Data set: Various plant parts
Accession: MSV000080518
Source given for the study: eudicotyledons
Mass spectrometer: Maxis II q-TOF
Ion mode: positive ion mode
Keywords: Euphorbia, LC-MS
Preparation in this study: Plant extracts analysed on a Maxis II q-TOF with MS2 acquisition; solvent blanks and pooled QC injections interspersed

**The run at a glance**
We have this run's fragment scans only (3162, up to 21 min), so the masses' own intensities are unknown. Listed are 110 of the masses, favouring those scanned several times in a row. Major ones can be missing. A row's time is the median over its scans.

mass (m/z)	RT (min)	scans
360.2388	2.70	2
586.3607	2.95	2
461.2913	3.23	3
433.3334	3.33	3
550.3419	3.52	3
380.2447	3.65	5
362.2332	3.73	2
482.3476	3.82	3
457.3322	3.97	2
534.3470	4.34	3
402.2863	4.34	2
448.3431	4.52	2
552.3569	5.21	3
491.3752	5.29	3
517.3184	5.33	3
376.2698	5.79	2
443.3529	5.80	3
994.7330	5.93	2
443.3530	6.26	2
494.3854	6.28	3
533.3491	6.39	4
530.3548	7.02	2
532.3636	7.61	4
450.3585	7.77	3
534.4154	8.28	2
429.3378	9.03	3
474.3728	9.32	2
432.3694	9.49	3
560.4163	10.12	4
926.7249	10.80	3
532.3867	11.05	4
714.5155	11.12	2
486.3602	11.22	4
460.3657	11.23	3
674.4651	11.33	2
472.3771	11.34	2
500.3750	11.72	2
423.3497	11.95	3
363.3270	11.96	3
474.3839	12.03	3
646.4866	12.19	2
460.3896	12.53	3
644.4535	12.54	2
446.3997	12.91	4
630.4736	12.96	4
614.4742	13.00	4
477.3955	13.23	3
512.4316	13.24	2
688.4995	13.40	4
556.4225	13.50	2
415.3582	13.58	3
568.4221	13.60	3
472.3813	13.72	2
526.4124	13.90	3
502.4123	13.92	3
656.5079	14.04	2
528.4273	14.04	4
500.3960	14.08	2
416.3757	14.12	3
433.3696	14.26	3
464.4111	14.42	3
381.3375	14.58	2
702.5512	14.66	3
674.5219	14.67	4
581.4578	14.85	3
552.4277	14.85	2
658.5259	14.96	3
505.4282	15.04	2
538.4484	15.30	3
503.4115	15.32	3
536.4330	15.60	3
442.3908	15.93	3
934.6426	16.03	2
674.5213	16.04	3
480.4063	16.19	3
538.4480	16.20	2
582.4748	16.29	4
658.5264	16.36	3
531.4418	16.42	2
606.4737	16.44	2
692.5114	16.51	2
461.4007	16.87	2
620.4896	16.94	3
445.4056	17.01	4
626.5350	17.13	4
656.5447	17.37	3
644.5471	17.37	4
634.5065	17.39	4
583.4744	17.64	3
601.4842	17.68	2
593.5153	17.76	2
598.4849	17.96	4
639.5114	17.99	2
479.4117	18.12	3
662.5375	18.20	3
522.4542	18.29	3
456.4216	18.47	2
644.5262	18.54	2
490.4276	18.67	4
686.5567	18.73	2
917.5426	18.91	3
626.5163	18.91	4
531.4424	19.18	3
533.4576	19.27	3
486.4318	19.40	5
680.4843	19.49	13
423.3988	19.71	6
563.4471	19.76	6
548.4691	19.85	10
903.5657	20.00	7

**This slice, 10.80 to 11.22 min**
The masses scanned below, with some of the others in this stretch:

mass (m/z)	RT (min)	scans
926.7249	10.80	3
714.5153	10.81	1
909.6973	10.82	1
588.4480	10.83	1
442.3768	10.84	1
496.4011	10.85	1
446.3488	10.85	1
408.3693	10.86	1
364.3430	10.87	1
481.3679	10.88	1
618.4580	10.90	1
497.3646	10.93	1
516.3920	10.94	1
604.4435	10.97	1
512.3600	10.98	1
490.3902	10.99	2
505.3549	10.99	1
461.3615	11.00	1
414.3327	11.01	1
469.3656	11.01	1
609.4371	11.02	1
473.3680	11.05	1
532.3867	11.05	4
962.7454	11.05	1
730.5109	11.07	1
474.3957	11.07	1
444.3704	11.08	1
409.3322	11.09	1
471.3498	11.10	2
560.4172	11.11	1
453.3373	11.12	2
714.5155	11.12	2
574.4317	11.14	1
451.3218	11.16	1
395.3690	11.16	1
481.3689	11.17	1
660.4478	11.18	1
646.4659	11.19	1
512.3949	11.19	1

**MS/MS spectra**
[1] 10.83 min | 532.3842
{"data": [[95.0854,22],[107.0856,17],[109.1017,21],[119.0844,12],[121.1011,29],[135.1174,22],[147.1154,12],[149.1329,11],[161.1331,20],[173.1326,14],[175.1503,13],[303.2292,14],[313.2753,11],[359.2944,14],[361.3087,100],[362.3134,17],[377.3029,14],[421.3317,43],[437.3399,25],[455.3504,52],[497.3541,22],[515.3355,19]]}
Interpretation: C28H54NO8+; most likely C28H50O8 as [M+NH4]+. No structure assigned.

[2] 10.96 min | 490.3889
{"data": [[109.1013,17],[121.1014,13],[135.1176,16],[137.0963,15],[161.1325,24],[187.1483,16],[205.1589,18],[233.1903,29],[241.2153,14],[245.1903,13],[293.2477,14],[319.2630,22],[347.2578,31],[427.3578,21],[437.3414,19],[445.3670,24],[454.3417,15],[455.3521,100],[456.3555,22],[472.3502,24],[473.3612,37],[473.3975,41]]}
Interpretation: Best ion formula, uncertain: C30H52NO4+.
Fragment ions: 473.3612 = C30H49O4+ (loss of NH3) | 455.3521 = C30H47O3+ (loss of H2O + NH3) | 445.3670 = C29H49O3+ (loss of CH3NO) | 437.3414 = C30H45O2+ (loss of 2 H2O + NH3) | 427.3578 = C29H47O2+ (loss of CH5NO2) | 347.2578 = C22H35O3+ | 319.2630 = C21H35O2+ | 293.2477 = C19H33O2+ | 245.1903 = C17H25O+ | 233.1903 = C16H25O+ | 205.1589 = C14H21O+ | 187.1483 = C14H19+ | 137.0963 = C9H13O+ | 109.1013 = C8H13+

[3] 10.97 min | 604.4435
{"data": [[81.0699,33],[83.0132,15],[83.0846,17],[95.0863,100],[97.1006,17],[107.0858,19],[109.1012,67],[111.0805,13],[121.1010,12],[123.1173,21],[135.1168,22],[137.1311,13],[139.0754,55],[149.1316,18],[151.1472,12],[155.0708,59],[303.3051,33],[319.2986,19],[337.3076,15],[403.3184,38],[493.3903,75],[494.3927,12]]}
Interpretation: By mass alone: 109.1012 C8H13+, 107.0858 C8H11+, 97.1006 C7H13+, 95.0863 C7H11+, 83.0132 C4H3O2+, 81.0699 C6H9+.

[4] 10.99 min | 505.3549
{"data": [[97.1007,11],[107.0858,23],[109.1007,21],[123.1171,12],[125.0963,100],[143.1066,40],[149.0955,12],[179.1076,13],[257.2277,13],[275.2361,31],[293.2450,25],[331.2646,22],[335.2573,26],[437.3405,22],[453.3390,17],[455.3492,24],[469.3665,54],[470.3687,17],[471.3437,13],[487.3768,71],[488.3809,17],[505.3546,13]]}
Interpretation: Best ion formula, uncertain: C30H49O6+.

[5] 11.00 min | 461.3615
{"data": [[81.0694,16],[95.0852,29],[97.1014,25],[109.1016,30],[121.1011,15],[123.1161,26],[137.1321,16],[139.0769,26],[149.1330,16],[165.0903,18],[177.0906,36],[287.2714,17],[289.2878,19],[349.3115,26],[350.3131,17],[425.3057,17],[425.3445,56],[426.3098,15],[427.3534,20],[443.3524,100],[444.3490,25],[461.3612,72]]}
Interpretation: Best ion formula, uncertain: C29H49O4+.
Fragment ions: 461.3612 = C29H49O4+ (precursor) | 443.3524 = C29H47O3+ (loss of H2O) | 425.3445 = C29H45O2+ (loss of 2 H2O) | 349.3115 = C23H41O2+ | 177.0906 = C11H13O2+ | 139.0769 = C8H11O2+ | 137.1321 = C10H17+ | 109.1016 = C8H13+ | 97.1014 = C7H13+ | 95.0852 = C7H11+ | 81.0694 = C6H9+

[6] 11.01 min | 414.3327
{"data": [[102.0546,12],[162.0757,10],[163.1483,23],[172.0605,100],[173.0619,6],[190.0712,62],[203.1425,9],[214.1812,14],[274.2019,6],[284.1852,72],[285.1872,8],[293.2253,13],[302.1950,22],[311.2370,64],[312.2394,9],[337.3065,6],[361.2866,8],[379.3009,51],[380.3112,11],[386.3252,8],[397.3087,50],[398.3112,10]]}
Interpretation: Losses from the precursor: NH3 to 397.3087. By mass alone: 102.0546 C4H8NO2+.

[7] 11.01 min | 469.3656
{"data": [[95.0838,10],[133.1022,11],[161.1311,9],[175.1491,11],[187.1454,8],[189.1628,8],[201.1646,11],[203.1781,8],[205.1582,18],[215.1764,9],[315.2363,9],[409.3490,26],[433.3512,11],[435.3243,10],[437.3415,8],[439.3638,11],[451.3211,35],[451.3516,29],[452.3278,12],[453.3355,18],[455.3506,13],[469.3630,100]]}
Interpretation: Losses from the precursor: CH4O to 437.3415.

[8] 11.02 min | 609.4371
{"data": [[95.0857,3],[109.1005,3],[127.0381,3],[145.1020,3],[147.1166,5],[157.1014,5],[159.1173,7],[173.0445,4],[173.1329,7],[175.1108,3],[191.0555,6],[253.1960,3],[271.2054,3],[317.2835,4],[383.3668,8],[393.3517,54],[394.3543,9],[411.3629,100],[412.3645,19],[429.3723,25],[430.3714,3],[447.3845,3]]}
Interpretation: C35H61O8+; most likely C35H60O8 as [M+H]+. No structure assigned. Likely class: Steroids and steroid derivatives.
Fragment ions: 429.3723 = C29H49O2+ | 411.3629 = C29H47O+ | 383.3668 = C28H47+ | 191.0555 = C7H11O6+ | 173.1329 = C13H17+ | 157.1014 = C12H13+

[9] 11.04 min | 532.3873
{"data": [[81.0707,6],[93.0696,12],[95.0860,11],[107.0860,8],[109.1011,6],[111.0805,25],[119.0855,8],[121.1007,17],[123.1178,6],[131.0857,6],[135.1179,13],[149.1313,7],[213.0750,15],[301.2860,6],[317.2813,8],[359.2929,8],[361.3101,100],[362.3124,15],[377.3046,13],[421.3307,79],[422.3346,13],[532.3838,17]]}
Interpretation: C28H54NO8+; most likely C28H50O8 as [M+NH4]+. No structure assigned.

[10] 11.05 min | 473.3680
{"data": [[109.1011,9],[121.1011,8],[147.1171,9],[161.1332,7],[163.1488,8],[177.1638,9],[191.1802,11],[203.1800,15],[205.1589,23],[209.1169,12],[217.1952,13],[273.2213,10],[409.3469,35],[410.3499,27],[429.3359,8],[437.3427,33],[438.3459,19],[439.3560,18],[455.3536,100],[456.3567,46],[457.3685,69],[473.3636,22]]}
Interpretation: By mass alone: 109.1011 C8H13+.

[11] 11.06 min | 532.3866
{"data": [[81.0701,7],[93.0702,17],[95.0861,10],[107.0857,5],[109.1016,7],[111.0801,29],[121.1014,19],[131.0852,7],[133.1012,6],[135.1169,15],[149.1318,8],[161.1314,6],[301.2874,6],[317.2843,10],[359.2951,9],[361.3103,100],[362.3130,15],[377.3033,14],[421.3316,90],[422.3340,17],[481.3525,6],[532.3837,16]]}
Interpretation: C28H54NO8+; most likely C28H50O8 as [M+NH4]+. No structure assigned.
Fragment ions: 532.3837 = C28H54NO8+ (precursor) | 421.3316 = C26H45O4+ | 131.0852 = C10H11+ | 111.0801 = C7H11O+ | 109.1016 = C8H13+ | 107.0857 = C8H11+ | 95.0861 = C7H11+ | 93.0702 = C7H9+ | 81.0701 = C6H9+

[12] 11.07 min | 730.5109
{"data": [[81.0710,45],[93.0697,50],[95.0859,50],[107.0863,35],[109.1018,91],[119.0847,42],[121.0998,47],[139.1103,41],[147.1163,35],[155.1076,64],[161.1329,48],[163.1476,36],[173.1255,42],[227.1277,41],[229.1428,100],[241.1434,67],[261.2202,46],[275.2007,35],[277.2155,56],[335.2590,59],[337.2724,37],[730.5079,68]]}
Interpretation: By mass alone: 109.1018 C8H13+, 107.0863 C8H11+, 95.0859 C7H11+, 93.0697 C7H9+, 81.0710 C6H9+.

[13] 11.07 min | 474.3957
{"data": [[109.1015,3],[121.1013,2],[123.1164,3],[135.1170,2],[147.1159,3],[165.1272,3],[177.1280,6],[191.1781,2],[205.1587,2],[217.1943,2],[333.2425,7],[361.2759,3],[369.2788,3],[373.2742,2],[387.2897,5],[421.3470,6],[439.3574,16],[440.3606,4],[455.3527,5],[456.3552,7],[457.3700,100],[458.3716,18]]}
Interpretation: Composition C30H52NO3+; not identified further.
Fragment ions: 457.3700 = C30H49O3+ (loss of NH3) | 439.3574 = C30H47O2+ (loss of H2O + NH3) | 421.3470 = C30H45O+ (loss of 2 H2O + NH3) | 387.2897 = C25H39O3+ (loss of C5H13N) | 333.2425 = C21H33O3+ | 177.1280 = C12H17O+

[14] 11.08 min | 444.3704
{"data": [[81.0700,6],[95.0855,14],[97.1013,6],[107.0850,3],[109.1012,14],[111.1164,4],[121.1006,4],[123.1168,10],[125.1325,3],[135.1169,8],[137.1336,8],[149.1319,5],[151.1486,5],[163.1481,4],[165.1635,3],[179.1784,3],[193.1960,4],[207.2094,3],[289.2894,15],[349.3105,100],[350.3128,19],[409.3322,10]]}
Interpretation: Best ion formula, uncertain: C25H50NO5+.
Fragment ions: 409.3322 = C25H45O4+ (loss of H2O + NH3) | 349.3105 = C23H41O2+ | 193.1960 = C14H25+ | 151.1486 = C11H19+ | 137.1336 = C10H17+ | 109.1012 = C8H13+ | 97.1013 = C7H13+ | 95.0855 = C7H11+ | 81.0700 = C6H9+

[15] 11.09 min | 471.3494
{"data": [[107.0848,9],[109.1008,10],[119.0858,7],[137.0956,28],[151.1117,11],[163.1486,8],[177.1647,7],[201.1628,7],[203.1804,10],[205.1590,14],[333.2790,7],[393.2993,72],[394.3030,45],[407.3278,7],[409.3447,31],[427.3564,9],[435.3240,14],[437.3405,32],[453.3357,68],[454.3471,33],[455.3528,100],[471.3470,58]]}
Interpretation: C30H47O4+; most likely C30H46O4 as [M+H]+. No structure assigned.
Fragment ions: 471.3470 = C30H47O4+ (precursor) | 454.3471 = C30H46O3+• | 453.3357 = C30H45O3+ (loss of H2O) | 427.3564 = C29H47O2+ (loss of CO2) | 393.2993 = C24H41O4+ (loss of C6H6) | 333.2790 = C22H37O2+ | 205.1590 = C14H21O+ | 203.1804 = C15H23+ | 177.1647 = C13H21+ | 151.1117 = C10H15O+ | 137.0956 = C9H13O+ | 119.0858 = C9H11+ | 109.1008 = C8H13+

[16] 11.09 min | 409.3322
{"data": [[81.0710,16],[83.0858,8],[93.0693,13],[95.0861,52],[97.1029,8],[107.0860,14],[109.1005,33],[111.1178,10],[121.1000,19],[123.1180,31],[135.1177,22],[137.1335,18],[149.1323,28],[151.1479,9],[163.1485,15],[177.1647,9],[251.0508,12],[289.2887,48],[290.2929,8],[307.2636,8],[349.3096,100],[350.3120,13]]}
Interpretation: Best ion formula, uncertain: C25H45O4+.
Fragment ions: 349.3096 = C23H41O2+ (loss of C2H4O2) | 307.2636 = C20H35O2+ | 289.2887 = C21H37+ | 177.1647 = C13H21+ | 151.1479 = C11H19+ | 137.1335 = C10H17+ | 111.1178 = C8H15+ | 109.1005 = C8H13+ | 107.0860 = C8H11+ | 95.0861 = C7H11+ | 93.0693 = C7H9+ | 83.0858 = C6H11+ | 81.0710 = C6H9+

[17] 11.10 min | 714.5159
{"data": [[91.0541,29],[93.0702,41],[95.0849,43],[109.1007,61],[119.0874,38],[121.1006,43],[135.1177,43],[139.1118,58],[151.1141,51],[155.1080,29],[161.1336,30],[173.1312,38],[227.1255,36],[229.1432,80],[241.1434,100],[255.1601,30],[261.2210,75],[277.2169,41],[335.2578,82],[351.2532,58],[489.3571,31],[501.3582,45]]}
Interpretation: By mass alone: 155.1080 C9H15O2+, 93.0702 C7H9+, 91.0541 C7H7+. Often a marker: 91.0541 (benzyl or tropylium); isomers are possible.

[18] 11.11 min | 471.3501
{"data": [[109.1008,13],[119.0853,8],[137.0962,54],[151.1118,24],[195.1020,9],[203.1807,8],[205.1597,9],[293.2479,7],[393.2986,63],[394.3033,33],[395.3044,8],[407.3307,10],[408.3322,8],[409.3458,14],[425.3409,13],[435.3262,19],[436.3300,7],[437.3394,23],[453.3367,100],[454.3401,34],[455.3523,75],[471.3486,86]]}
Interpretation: C30H47O4+; most likely C30H46O4 as [M+H]+. No structure assigned.
Fragment ions: 471.3486 = C30H47O4+ (precursor) | 453.3367 = C30H45O3+ (loss of H2O) | 435.3262 = C30H43O2+ (loss of 2 H2O) | 425.3409 = C29H45O2+ (loss of CH2O2) | 409.3458 = C29H45O+ (loss of CH2O3) | 407.3307 = C29H43O+ (loss of CH2O2 + H2O) | 293.2479 = C19H33O2+ | 205.1597 = C14H21O+ | 203.1807 = C15H23+ | 195.1020 = C11H15O3+ | 151.1118 = C10H15O+ | 137.0962 = C9H13O+ | 119.0853 = C9H11+ | 109.1008 = C8H13+

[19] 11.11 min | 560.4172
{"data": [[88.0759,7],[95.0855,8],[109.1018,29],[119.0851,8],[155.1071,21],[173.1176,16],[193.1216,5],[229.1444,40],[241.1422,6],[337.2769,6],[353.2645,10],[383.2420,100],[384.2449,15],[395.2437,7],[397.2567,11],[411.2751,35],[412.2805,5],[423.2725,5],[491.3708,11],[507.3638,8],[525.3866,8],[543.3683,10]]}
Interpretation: By mass alone: 109.1018 C8H13+, 95.0855 C7H11+, 88.0759 C4H10NO+.

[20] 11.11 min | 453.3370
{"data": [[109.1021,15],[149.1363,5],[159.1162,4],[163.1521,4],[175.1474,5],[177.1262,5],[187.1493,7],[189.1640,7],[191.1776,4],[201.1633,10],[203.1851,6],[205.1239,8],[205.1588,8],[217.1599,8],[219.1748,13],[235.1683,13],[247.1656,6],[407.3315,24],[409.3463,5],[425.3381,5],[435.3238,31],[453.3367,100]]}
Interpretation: Composition C30H45O3+; not identified further.
Fragment ions: 453.3367 = C30H45O3+ (precursor) | 409.3463 = C29H45O+ (loss of CO2) | 407.3315 = C29H43O+ (loss of CH2O2) | 219.1748 = C15H23O+ | 217.1599 = C15H21O+ | 205.1588 = C14H21O+ | 205.1239 = C13H17O2+ | 201.1633 = C15H21+ | 189.1640 = C14H21+ | 187.1493 = C14H19+ | 109.1021 = C8H13+

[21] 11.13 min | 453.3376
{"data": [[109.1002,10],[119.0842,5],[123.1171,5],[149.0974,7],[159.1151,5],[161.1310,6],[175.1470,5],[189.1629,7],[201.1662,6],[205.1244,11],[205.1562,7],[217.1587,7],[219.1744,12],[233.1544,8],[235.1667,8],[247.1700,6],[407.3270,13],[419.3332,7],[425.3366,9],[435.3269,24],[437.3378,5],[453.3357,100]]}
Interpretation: Composition C30H45O3+; not identified further.

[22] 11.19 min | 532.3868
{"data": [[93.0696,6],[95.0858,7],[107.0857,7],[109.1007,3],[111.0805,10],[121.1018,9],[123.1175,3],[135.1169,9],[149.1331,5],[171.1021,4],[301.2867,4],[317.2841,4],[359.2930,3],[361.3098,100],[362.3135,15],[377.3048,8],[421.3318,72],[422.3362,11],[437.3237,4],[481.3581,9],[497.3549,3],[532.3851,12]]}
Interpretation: C28H54NO8+; most likely C28H50O8 as [M+NH4]+. No structure assigned.

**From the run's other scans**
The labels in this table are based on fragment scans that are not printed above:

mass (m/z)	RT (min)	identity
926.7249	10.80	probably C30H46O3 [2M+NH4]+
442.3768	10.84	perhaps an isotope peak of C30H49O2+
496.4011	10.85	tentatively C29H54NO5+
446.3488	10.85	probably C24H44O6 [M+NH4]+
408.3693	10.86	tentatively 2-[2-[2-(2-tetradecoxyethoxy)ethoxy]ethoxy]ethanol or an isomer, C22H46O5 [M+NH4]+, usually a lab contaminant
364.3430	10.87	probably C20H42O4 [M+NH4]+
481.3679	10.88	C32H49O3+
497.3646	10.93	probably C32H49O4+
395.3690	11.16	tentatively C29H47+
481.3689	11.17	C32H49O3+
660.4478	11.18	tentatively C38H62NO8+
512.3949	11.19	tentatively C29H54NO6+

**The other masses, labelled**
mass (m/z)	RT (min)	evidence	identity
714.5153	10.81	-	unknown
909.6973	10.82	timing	probably [2M+H]+ of the molecule that gives 926.7249 (C30H46O3)
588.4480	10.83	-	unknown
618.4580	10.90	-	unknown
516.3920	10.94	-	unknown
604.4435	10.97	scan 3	unknown
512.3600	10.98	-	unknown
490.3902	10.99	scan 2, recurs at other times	tentatively C30H52NO4+ (perhaps background, or a peak's tail)
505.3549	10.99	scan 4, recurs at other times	tentatively C30H49O6+ (perhaps background, or a peak's tail)
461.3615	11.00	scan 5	tentatively C29H49O4+
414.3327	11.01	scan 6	unknown
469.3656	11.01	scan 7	unknown
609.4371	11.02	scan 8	probably C35H60O8 [M+H]+
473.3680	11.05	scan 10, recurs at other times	unknown (perhaps background, or a peak's tail)
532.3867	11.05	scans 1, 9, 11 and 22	probably C28H50O8 [M+NH4]+
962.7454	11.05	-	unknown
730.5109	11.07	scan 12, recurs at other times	unknown (perhaps background, or a peak's tail)
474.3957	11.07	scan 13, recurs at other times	C30H52NO3+ (perhaps background, or a peak's tail)
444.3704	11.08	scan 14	tentatively C25H50NO5+
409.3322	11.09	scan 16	tentatively C25H45O4+
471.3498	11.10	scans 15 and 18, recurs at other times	probably C30H46O4 [M+H]+ (perhaps background, or a peak's tail)
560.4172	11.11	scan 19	unknown
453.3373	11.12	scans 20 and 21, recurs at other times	C30H45O3+ (perhaps background, or a peak's tail)
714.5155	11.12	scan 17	unknown
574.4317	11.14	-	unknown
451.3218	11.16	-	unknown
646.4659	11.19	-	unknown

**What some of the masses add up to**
- At 10.80 min, 2 masses probably come from one molecule, C30H46O3: 926.7249 [2M+NH4]+ and 909.6973 [2M+H]+.